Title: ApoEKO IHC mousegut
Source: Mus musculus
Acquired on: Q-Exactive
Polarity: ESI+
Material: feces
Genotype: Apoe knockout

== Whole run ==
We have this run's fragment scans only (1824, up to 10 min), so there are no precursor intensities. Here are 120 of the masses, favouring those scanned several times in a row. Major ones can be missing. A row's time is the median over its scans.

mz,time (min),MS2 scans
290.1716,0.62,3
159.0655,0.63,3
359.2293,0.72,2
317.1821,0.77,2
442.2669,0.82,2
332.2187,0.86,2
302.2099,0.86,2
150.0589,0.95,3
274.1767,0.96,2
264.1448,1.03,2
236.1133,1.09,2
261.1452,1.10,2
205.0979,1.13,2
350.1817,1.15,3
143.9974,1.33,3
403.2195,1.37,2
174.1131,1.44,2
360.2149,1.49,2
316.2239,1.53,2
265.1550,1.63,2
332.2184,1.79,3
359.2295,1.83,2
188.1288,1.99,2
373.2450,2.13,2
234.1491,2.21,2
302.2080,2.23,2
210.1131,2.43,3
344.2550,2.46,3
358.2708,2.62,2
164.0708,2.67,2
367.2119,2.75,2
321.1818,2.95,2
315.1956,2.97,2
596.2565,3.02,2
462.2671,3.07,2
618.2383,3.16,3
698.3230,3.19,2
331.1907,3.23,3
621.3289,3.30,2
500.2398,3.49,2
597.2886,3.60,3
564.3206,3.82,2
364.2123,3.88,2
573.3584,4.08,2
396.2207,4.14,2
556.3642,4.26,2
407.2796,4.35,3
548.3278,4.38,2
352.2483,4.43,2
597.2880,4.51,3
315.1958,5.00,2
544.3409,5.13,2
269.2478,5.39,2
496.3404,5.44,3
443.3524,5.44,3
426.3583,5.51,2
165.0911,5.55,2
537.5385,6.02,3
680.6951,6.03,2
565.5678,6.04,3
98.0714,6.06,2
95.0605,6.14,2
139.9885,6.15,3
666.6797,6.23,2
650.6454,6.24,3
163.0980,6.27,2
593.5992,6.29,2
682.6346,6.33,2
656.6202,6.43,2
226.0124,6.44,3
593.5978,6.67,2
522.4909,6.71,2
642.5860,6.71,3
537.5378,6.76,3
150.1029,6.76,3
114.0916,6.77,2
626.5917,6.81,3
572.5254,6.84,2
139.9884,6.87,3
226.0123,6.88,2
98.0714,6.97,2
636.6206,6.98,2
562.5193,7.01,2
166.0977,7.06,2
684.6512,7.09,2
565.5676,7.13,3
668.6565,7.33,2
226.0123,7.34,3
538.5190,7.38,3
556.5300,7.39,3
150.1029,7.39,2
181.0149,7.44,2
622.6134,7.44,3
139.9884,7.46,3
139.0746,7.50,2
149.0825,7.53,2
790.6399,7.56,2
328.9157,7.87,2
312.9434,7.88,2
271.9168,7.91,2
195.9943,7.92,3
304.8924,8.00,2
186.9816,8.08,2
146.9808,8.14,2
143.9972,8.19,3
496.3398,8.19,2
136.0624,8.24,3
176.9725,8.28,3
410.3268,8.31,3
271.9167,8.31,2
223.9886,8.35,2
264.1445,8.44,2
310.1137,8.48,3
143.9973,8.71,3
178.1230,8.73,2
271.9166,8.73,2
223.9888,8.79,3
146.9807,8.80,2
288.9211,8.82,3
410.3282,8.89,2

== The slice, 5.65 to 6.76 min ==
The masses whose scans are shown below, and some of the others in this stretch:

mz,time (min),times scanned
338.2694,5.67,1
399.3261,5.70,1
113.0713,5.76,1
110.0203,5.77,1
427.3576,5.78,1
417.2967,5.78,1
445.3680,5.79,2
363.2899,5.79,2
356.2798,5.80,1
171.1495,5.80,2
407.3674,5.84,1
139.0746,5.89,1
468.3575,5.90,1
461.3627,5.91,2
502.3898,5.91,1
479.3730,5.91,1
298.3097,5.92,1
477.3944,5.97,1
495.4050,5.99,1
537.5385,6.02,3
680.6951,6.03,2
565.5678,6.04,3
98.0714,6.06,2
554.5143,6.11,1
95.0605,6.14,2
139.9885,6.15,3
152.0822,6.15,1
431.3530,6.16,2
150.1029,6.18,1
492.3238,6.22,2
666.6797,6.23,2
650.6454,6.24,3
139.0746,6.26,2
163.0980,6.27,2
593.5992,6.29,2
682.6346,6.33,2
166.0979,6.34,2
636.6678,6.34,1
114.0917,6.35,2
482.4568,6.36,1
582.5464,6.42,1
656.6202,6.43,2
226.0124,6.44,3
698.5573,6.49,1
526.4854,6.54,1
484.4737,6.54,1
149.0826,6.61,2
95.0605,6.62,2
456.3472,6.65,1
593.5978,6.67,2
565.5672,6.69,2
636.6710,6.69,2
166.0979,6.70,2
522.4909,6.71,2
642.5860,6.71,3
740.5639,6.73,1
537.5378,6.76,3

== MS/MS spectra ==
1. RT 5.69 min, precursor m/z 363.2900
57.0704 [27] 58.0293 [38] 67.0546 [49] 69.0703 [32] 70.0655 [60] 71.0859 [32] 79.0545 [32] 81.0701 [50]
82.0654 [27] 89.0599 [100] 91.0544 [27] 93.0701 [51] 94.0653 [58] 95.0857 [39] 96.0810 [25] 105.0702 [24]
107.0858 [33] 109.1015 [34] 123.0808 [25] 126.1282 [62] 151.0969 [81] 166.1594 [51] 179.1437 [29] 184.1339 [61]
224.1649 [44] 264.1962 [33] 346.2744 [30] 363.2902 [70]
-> Low-mass fragments fit 126.1282 C8H16N+, 123.0808 C8H11O+, 109.1015 C8H13+, 107.0858 C8H11+, 105.0702 C8H9+, 96.0810 C6H10N+, 95.0857 C7H11+, 94.0653 C6H8N+, 93.0701 C7H9+, 91.0544 C7H7+, 89.0599 C4H9O2+, 82.0654 C5H8N+, 81.0701 C6H9+, 79.0545 C6H7+, 71.0859 C5H11+, 70.0655 C4H8N+, 69.0703 C5H9+, 67.0546 C5H7+, 58.0293 C2H4NO+, 57.0704 C4H9+. Commonly read as 91.0544 (benzyl or tropylium), 89.0599 (polyethylene glycol unit), 70.0655 (proline immonium), though other structures fit.

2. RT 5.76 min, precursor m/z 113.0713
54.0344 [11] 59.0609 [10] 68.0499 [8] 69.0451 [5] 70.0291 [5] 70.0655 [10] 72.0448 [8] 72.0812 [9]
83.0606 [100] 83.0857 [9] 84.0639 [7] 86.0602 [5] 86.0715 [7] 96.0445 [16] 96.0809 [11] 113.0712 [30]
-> C5H9N2O+; most likely C5H8N2O as [M+H]+. No structure assigned.
Peak assignments: m/z 113.0712 C5H9N2O+ precursor; m/z 96.0445 C5H6NO+ loss of NH3; m/z 86.0602 C4H8NO+ loss of HCN; m/z 83.0606 C4H7N2+ loss of CH2O; m/z 72.0448 C3H6NO+ loss of C2H3N; m/z 70.0655 C4H8N+ loss of HNCO; m/z 70.0291 C3H4NO+ loss of C2H5N; m/z 69.0451 C3H5N2+ loss of C2H4O; m/z 68.0499 C4H6N+ loss of CH3NO; m/z 59.0609 C2H7N2+ loss of C3H2O; m/z 54.0344 C3H4N+ loss of C2H5NO

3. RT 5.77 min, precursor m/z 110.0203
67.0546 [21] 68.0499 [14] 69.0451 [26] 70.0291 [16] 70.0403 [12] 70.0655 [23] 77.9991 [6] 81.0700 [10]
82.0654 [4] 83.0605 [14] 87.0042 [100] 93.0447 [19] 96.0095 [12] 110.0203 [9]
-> Low-mass fragments fit 70.0291 C3H4NO+.

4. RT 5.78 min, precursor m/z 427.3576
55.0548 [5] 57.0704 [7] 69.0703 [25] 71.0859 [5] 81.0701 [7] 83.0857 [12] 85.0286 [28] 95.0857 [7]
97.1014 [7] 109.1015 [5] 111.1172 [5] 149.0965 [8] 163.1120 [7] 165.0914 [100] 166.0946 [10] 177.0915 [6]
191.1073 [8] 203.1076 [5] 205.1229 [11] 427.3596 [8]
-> C29H47O2+; most likely C29H46O2 as [M+H]+. No structure assigned. Likely class: Prenol lipids.
Chance of each structure for C29H46O2 [M+H]+: CC(C)=CCCC(C)=CCCC(C)CCCC1(C)CCc2c(C)c(O)c(C)c(C)c2O1: 0.49; other: 0.51
Peak assignments: m/z 427.3596 C29H47O2+ precursor; m/z 205.1229 C13H17O2+; m/z 203.1076 C13H15O2+; m/z 191.1073 C12H15O2+; m/z 177.0915 C11H13O2+; m/z 165.0914 C10H13O2+; m/z 163.1120 C11H15O+; m/z 149.0965 C10H13O+; m/z 111.1172 C8H15+; m/z 109.1015 C8H13+; m/z 97.1014 C7H13+; m/z 95.0857 C7H11+; m/z 85.0286 C4H5O2+; m/z 83.0857 C6H11+; m/z 81.0701 C6H9+; m/z 71.0859 C5H11+; m/z 69.0703 C5H9+; m/z 57.0704 C4H9+; m/z 55.0548 C4H7+

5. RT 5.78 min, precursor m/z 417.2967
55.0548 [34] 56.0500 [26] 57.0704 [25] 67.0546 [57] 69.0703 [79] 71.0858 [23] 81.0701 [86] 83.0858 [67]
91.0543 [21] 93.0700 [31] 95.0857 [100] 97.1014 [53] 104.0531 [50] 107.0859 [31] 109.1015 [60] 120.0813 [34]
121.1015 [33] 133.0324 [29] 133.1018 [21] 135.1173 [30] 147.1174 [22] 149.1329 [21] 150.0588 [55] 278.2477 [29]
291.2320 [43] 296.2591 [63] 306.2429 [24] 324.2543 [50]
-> Low-mass fragments fit 149.1329 C11H17+, 147.1174 C11H15+, 135.1173 C10H15+, 133.1018 C10H13+, 121.1015 C9H13+, 120.0813 C8H10N+, 109.1015 C8H13+, 107.0859 C8H11+, 97.1014 C7H13+, 95.0857 C7H11+, 93.0700 C7H9+, 91.0543 C7H7+, 83.0858 C6H11+, 81.0701 C6H9+, 71.0858 C5H11+, 69.0703 C5H9+, 67.0546 C5H7+, 57.0704 C4H9+, 56.0500 C3H6N+, 55.0548 C4H7+. Commonly read as 120.0813 (phenylalanine immonium), 91.0543 (benzyl or tropylium), though other structures fit. Candidate ion formulas, none certain: C21H41N2O6+, score 0.35.

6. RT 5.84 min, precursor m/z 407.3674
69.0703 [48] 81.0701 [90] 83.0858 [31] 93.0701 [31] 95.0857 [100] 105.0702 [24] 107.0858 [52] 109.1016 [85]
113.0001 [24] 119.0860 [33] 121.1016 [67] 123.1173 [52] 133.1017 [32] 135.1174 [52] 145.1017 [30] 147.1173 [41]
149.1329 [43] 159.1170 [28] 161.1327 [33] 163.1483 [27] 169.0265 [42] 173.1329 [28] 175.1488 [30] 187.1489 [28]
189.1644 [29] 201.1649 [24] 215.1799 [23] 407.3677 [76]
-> The ion is C30H47+.
Peak assignments: m/z 407.3677 C30H47+ precursor; m/z 215.1799 C16H23+; m/z 201.1649 C15H21+; m/z 189.1644 C14H21+; m/z 187.1489 C14H19+; m/z 175.1488 C13H19+; m/z 173.1329 C13H17+; m/z 163.1483 C12H19+; m/z 161.1327 C12H17+; m/z 159.1170 C12H15+; m/z 149.1329 C11H17+; m/z 147.1173 C11H15+; m/z 145.1017 C11H13+; m/z 135.1174 C10H15+; m/z 133.1017 C10H13+; m/z 123.1173 C9H15+; m/z 121.1016 C9H13+; m/z 119.0860 C9H11+; m/z 109.1016 C8H13+; m/z 107.0858 C8H11+; m/z 105.0702 C8H9+; m/z 95.0857 C7H11+; m/z 93.0701 C7H9+; m/z 83.0858 C6H11+; m/z 81.0701 C6H9+; m/z 69.0703 C5H9+

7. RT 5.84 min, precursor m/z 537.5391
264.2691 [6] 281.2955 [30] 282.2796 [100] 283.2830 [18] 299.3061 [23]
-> [M+H]+ of C34H68N2O2; a weak lead is N-[2-(hexadecanoylamino)ethyl]hexadecanamide, CCCCCCCCCCCCCCCC(=O)NCCNC(=O)CCCCCCCCCCCCCCC or something close to it.
Peak assignments: m/z 299.3061 C18H39N2O+; m/z 282.2796 C18H36NO+; m/z 281.2955 C18H37N2+; m/z 264.2691 C18H34N+

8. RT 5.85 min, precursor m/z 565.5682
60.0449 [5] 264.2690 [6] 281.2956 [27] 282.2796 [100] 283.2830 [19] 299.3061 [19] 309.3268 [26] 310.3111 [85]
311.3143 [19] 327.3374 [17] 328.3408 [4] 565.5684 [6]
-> [M+H]+ of C36H72N2O2; probably N-[2-(hexadecanoylamino)ethyl]octadecanamide, CCCCCCCCCCCCCCCCCC(=O)NCCNC(=O)CCCCCCCCCCCCCCC or a near isomer.
Peak assignments: m/z 565.5684 C36H73N2O2+ precursor; m/z 327.3374 C20H43N2O+; m/z 310.3111 C20H40NO+; m/z 309.3268 C20H41N2+; m/z 299.3061 C18H39N2O+; m/z 282.2796 C18H36NO+; m/z 281.2956 C18H37N2+; m/z 264.2690 C18H34N+; m/z 60.0449 C2H6NO+

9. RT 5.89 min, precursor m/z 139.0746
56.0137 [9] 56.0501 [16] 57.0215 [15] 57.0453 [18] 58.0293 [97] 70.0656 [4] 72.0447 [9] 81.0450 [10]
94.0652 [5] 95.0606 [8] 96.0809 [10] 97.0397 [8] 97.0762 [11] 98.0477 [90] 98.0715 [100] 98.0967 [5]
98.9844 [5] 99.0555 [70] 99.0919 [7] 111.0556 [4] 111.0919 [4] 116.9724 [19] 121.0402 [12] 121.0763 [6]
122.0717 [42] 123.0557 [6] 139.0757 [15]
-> Low-mass fragments fit 123.0557 C6H7N2O+, 99.0555 C4H7N2O+, 98.0715 C4H8N3+, 97.0762 C5H9N2+, 97.0397 C4H5N2O+, 95.0606 C5H7N2+, 81.0450 C4H5N2+, 72.0447 C3H6NO+.

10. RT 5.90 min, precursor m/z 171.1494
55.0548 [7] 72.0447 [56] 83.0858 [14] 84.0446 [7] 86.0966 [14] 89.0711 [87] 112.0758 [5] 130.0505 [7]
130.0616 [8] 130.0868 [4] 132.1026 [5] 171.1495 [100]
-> C9H19N2O+; most likely C9H18N2O as [M+H]+. No structure assigned.
Chance of each structure for C9H18N2O [M+H]+: 3-Cyclohexyl-1,1-dimethylurea, CN(C)C(=O)NC1CCCCC1: 0.45; other: 0.55
Peak assignments: m/z 171.1495 C9H19N2O+ precursor; m/z 112.0758 C6H10NO+ loss of C3H9N; m/z 89.0711 C3H9N2O+ loss of C6H10; m/z 86.0966 C5H12N+ loss of C4H7NO; m/z 84.0446 C4H6NO+ loss of C5H13N; m/z 83.0858 C6H11+ loss of C3H8N2O; m/z 72.0447 C3H6NO+ loss of C6H13N; m/z 55.0548 C4H7+

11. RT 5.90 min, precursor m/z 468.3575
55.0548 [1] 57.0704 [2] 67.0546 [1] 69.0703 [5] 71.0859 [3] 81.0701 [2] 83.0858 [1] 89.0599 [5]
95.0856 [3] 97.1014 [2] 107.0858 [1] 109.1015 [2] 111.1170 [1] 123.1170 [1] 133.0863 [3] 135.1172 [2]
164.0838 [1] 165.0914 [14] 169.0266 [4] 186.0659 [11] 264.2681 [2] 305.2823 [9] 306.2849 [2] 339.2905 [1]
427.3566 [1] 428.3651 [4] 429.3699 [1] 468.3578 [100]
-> Low-mass fragments fit 135.1172 C10H15+, 133.0863 C6H13O3+, 123.1170 C9H15+, 111.1170 C8H15+, 109.1015 C8H13+, 107.0858 C8H11+, 97.1014 C7H13+, 95.0856 C7H11+, 89.0599 C4H9O2+, 83.0858 C6H11+, 81.0701 C6H9+, 71.0859 C5H11+, 69.0703 C5H9+, 67.0546 C5H7+, 57.0704 C4H9+, 55.0548 C4H7+. Commonly read as 133.0863 (polyethylene glycol unit), 89.0599 (polyethylene glycol unit), though other structures fit.

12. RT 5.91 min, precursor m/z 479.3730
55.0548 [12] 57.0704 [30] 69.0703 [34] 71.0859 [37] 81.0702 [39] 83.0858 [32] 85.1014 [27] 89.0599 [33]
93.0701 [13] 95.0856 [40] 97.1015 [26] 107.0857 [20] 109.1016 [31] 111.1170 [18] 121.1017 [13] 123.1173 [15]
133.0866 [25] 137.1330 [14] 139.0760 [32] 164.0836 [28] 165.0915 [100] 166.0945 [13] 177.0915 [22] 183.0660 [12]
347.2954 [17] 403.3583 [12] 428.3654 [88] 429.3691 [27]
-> Best ion formula, uncertain: C29H51O5+. This ion alone may not settle the call.
Peak assignments: m/z 403.3583 C27H47O2+ loss of C2H4O3; m/z 347.2954 C23H39O2+; m/z 183.0660 C9H11O4+; m/z 177.0915 C11H13O2+; m/z 165.0915 C10H13O2+; m/z 164.0836 C10H12O2+•; m/z 139.0760 C8H11O2+; m/z 137.1330 C10H17+; m/z 123.1173 C9H15+; m/z 121.1017 C9H13+; m/z 111.1170 C8H15+; m/z 109.1016 C8H13+; m/z 107.0857 C8H11+; m/z 97.1015 C7H13+; m/z 95.0856 C7H11+; m/z 93.0701 C7H9+; m/z 85.1014 C6H13+; m/z 83.0858 C6H11+; m/z 81.0702 C6H9+; m/z 71.0859 C5H11+; m/z 69.0703 C5H9+; m/z 57.0704 C4H9+; m/z 55.0548 C4H7+

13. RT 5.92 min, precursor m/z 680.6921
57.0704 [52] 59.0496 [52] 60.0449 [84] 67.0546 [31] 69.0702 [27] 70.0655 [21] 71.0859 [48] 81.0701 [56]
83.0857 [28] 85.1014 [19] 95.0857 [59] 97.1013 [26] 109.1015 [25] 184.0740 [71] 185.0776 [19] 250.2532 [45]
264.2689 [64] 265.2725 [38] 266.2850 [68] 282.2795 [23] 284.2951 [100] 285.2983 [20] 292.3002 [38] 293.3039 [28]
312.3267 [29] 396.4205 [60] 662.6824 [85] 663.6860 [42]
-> C44H90NO3+ fits the precursor's mass; [M+H]+ of C44H89NO3. Structure not assigned.
Peak assignments: m/z 662.6824 C44H88NO2+ loss of H2O; m/z 396.4205 C26H54NO+; m/z 312.3267 C20H42NO+; m/z 292.3002 C20H38N+; m/z 284.2951 C18H38NO+; m/z 282.2795 C18H36NO+; m/z 266.2850 C18H36N+; m/z 264.2689 C18H34N+; m/z 250.2532 C17H32N+; m/z 109.1015 C8H13+; m/z 97.1013 C7H13+; m/z 95.0857 C7H11+; m/z 85.1014 C6H13+; m/z 83.0857 C6H11+; m/z 81.0701 C6H9+; m/z 71.0859 C5H11+; m/z 70.0655 C4H8N+; m/z 69.0702 C5H9+; m/z 67.0546 C5H7+; m/z 60.0449 C2H6NO+; m/z 59.0496 C3H7O+; m/z 57.0704 C4H9+

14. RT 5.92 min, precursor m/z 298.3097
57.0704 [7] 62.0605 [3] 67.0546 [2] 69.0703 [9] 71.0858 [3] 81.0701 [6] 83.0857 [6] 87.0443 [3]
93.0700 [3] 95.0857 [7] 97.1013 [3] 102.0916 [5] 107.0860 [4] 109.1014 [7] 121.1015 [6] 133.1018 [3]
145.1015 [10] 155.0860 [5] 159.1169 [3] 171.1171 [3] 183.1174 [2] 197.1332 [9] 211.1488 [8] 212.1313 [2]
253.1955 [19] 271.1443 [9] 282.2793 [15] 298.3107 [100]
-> Best ion formula, uncertain: C19H40NO+. This scan alone may not settle the call.
Peak assignments: m/z 298.3107 C19H40NO+ precursor; m/z 282.2793 C18H36NO+ loss of CH4; m/z 121.1015 C9H13+; m/z 109.1014 C8H13+; m/z 107.0860 C8H11+; m/z 102.0916 C5H12NO+; m/z 97.1013 C7H13+; m/z 95.0857 C7H11+; m/z 93.0700 C7H9+; m/z 83.0857 C6H11+; m/z 81.0701 C6H9+; m/z 71.0858 C5H11+; m/z 69.0703 C5H9+; m/z 67.0546 C5H7+; m/z 62.0605 C2H8NO+; m/z 57.0704 C4H9+

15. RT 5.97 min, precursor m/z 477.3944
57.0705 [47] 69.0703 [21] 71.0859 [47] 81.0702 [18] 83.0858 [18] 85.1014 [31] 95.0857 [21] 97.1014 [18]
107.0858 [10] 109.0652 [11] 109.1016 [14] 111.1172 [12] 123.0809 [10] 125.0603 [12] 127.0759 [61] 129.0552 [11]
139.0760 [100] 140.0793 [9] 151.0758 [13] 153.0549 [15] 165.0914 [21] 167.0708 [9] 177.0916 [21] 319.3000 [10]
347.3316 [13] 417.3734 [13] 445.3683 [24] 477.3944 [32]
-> The ion is C30H53O4+.
Peak assignments: m/z 477.3944 C30H53O4+ precursor; m/z 445.3683 C29H49O3+ loss of CH4O; m/z 417.3734 C28H49O2+ loss of C2H4O2; m/z 347.3316 C24H43O+; m/z 319.3000 C22H39O+; m/z 177.0916 C11H13O2+; m/z 167.0708 C9H11O3+; m/z 165.0914 C10H13O2+; m/z 153.0549 C8H9O3+; m/z 151.0758 C9H11O2+; m/z 139.0760 C8H11O2+; m/z 129.0552 C6H9O3+; m/z 127.0759 C7H11O2+; m/z 125.0603 C7H9O2+; m/z 123.0809 C8H11O+; m/z 111.1172 C8H15+; m/z 109.1016 C8H13+; m/z 109.0652 C7H9O+; m/z 107.0858 C8H11+; m/z 97.1014 C7H13+; m/z 95.0857 C7H11+; m/z 85.1014 C6H13+; m/z 83.0858 C6H11+; m/z 81.0702 C6H9+; m/z 71.0859 C5H11+; m/z 69.0703 C5H9+; m/z 57.0705 C4H9+

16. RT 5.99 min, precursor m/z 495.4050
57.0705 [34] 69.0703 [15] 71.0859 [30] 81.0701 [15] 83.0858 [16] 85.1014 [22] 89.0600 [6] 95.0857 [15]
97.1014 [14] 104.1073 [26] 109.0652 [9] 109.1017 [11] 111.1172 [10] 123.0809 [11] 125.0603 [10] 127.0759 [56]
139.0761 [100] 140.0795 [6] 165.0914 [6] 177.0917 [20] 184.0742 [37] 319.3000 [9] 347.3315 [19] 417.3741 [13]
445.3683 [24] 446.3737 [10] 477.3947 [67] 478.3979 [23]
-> Level 4: C30H55O5+.
Peak assignments: m/z 477.3947 C30H53O4+ loss of H2O; m/z 445.3683 C29H49O3+; m/z 417.3741 C28H49O2+ loss of C2H6O3; m/z 347.3315 C24H43O+; m/z 319.3000 C22H39O+; m/z 177.0917 C11H13O2+; m/z 165.0914 C10H13O2+; m/z 139.0761 C8H11O2+; m/z 127.0759 C7H11O2+; m/z 125.0603 C7H9O2+; m/z 123.0809 C8H11O+; m/z 111.1172 C8H15+; m/z 109.1017 C8H13+; m/z 109.0652 C7H9O+; m/z 97.1014 C7H13+; m/z 95.0857 C7H11+; m/z 85.1014 C6H13+; m/z 83.0858 C6H11+; m/z 81.0701 C6H9+; m/z 71.0859 C5H11+; m/z 69.0703 C5H9+; m/z 57.0705 C4H9+

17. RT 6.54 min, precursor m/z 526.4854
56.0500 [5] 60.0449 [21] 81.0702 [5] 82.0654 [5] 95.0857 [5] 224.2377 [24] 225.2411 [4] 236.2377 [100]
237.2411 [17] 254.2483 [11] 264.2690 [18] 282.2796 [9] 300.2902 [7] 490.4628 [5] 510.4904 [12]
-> The ion is C32H64NO4+.
Peak assignments: m/z 490.4628 C32H60NO2+ loss of 2 H2O; m/z 300.2902 C18H38NO2+; m/z 282.2796 C18H36NO+; m/z 264.2690 C18H34N+; m/z 254.2483 C16H32NO+; m/z 236.2377 C16H30N+; m/z 224.2377 C15H30N+; m/z 95.0857 C7H11+; m/z 82.0654 C5H8N+; m/z 81.0702 C6H9+; m/z 60.0449 C2H6NO+; m/z 56.0500 C3H6N+

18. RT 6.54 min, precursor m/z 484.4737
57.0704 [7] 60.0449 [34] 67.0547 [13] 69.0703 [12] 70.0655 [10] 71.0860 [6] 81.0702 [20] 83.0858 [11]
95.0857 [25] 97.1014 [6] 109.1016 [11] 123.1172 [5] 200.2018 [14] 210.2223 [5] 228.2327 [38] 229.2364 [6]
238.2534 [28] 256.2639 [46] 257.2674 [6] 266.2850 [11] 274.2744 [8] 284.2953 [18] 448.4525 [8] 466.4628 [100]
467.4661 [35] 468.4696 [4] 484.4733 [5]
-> C30H62NO3+; most likely C30H61NO3 as [M+H]+. No structure assigned.
Peak assignments: m/z 484.4733 C30H62NO3+ precursor; m/z 466.4628 C30H60NO2+ loss of H2O; m/z 448.4525 C30H58NO+ loss of 2 H2O; m/z 284.2953 C18H38NO+; m/z 274.2744 C16H36NO2+; m/z 266.2850 C18H36N+; m/z 256.2639 C16H34NO+; m/z 238.2534 C16H32N+; m/z 228.2327 C14H30NO+; m/z 210.2223 C14H28N+; m/z 200.2018 C12H26NO+; m/z 123.1172 C9H15+; m/z 109.1016 C8H13+; m/z 97.1014 C7H13+; m/z 95.0857 C7H11+; m/z 83.0858 C6H11+; m/z 81.0702 C6H9+; m/z 71.0860 C5H11+; m/z 70.0655 C4H8N+; m/z 69.0703 C5H9+; m/z 67.0547 C5H7+; m/z 60.0449 C2H6NO+; m/z 57.0704 C4H9+

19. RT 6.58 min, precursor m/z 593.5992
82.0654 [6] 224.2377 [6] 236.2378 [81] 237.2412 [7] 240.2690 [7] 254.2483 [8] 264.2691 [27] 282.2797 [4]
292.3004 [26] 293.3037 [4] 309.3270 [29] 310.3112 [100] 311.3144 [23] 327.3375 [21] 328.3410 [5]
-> C38H77N2O2+; most likely C38H76N2O2 as [M+H]+. No structure assigned.
Chance of each structure for C38H76N2O2 [M+H]+: N-(2-aminoethyl)-N-octadecanoyloctadecanamide, CCCCCCCCCCCCCCCCCC(=O)N(CCN)C(=O)CCCCCCCCCCCCCCCCC: 0.39; CCCCCCCCCCCCCCCCCC(=O)NCCNC(=O)CCCCCCCCCCCCCCCCC: 0.18; other: 0.43
Peak assignments: m/z 327.3375 C20H43N2O+; m/z 310.3112 C20H40NO+; m/z 309.3270 C20H41N2+; m/z 292.3004 C20H38N+; m/z 282.2797 C18H36NO+; m/z 264.2691 C18H34N+; m/z 254.2483 C16H32NO+; m/z 240.2690 C16H34N+; m/z 236.2378 C16H30N+; m/z 224.2377 C15H30N+; m/z 82.0654 C5H8N+

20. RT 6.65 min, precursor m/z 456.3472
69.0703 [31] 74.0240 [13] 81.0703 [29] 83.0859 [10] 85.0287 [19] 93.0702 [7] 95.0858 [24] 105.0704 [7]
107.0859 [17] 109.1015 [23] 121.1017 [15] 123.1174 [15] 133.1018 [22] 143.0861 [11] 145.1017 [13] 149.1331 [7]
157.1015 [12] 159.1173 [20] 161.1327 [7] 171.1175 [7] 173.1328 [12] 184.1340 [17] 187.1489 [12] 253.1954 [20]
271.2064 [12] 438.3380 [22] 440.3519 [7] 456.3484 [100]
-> The ion is C29H46NO3+.
Peak assignments: m/z 456.3484 C29H46NO3+ precursor; m/z 438.3380 C29H44NO2+ loss of H2O; m/z 271.2064 C19H27O+; m/z 253.1954 C19H25+; m/z 187.1489 C14H19+; m/z 184.1340 C10H18NO2+; m/z 173.1328 C13H17+; m/z 171.1175 C13H15+; m/z 161.1327 C12H17+; m/z 159.1173 C12H15+; m/z 157.1015 C12H13+; m/z 149.1331 C11H17+; m/z 145.1017 C11H13+; m/z 143.0861 C11H11+; m/z 133.1018 C10H13+; m/z 123.1174 C9H15+; m/z 121.1017 C9H13+; m/z 109.1015 C8H13+; m/z 107.0859 C8H11+; m/z 105.0704 C8H9+; m/z 95.0858 C7H11+; m/z 93.0702 C7H9+; m/z 85.0287 C4H5O2+; m/z 83.0859 C6H11+; m/z 81.0703 C6H9+; m/z 74.0240 C2H4NO2+; m/z 69.0703 C5H9+

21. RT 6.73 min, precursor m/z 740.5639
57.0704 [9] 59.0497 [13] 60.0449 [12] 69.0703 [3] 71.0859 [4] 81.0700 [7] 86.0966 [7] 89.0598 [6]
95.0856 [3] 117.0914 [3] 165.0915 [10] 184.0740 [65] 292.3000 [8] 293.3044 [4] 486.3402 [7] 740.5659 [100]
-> Lipid: PC O-34:4 (C42H78NO7P, [M+H]+).
Peak assignments: m/z 740.5659 C42H79NO7P+ precursor; m/z 292.3000 C20H38N+; m/z 184.0740 C5H15NO4P+; m/z 165.0915 C10H13O2+; m/z 117.0914 C6H13O2+; m/z 95.0856 C7H11+; m/z 86.0966 C5H12N+; m/z 81.0700 C6H9+; m/z 71.0859 C5H11+; m/z 69.0703 C5H9+; m/z 60.0449 C2H6NO+; m/z 59.0497 C3H7O+; m/z 57.0704 C4H9+

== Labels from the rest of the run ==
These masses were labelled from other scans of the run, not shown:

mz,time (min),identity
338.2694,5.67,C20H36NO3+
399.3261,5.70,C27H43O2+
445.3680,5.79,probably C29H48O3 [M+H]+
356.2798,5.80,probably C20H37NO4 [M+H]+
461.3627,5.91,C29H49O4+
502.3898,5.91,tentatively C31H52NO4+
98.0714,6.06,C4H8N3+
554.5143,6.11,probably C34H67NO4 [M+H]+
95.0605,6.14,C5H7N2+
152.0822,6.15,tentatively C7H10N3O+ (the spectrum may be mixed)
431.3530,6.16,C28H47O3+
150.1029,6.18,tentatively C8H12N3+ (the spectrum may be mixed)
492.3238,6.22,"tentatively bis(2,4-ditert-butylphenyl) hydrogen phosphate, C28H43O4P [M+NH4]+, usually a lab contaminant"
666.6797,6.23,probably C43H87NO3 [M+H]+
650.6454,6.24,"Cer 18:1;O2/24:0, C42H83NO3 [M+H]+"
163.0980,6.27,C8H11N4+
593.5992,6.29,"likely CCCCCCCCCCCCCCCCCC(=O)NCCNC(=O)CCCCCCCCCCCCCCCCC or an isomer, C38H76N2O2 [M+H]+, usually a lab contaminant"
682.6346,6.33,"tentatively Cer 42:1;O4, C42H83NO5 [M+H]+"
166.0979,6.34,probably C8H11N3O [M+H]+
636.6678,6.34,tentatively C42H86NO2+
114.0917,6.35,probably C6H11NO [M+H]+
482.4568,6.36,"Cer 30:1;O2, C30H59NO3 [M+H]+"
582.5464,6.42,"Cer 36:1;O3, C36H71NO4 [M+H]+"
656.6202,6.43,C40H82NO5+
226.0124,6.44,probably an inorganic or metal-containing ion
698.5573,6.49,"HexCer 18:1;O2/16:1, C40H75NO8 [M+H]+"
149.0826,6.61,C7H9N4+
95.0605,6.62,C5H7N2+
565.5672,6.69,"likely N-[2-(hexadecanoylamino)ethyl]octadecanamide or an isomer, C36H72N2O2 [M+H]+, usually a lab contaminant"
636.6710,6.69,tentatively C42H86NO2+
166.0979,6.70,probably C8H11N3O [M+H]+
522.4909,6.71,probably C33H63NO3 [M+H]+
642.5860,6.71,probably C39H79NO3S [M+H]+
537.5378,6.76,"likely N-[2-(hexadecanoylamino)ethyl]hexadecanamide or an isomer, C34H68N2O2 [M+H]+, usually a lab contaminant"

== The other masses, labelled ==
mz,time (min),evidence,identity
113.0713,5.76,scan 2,probably C5H8N2O [M+H]+
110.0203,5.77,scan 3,unassigned
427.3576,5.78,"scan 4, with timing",probably [M+H-H2O]+ of the molecule that gives 445.3680 (C29H48O3)
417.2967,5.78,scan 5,unassigned
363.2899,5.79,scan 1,unassigned
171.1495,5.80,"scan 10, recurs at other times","probably C9H18N2O [M+H]+ (perhaps background, or a peak's tail)"
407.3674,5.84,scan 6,C30H47+
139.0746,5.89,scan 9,unassigned
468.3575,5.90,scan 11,unassigned
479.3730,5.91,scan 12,tentatively C29H51O5+
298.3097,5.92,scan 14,tentatively C19H40NO+
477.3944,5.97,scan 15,C30H53O4+
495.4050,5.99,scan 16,C30H55O5+
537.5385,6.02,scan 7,"tentatively N-[2-(hexadecanoylamino)ethyl]hexadecanamide or an isomer, C34H68N2O2 [M+H]+, usually a lab contaminant"
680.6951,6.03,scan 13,probably C44H89NO3 [M+H]+
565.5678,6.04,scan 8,"likely N-[2-(hexadecanoylamino)ethyl]octadecanamide or an isomer, C36H72N2O2 [M+H]+, usually a lab contaminant"
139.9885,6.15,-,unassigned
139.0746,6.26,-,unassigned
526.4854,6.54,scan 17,C32H64NO4+
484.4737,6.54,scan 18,probably C30H61NO3 [M+H]+
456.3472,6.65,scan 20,C29H46NO3+
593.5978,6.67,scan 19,probably C38H76N2O2 [M+H]+
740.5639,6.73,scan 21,"PC O-34:4, C42H78NO7P [M+H]+"

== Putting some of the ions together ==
- At 5.79 min, 2 masses probably come from one molecule, C29H48O3: 445.3680 [M+H]+ and 427.3576 [M+H-H2O]+.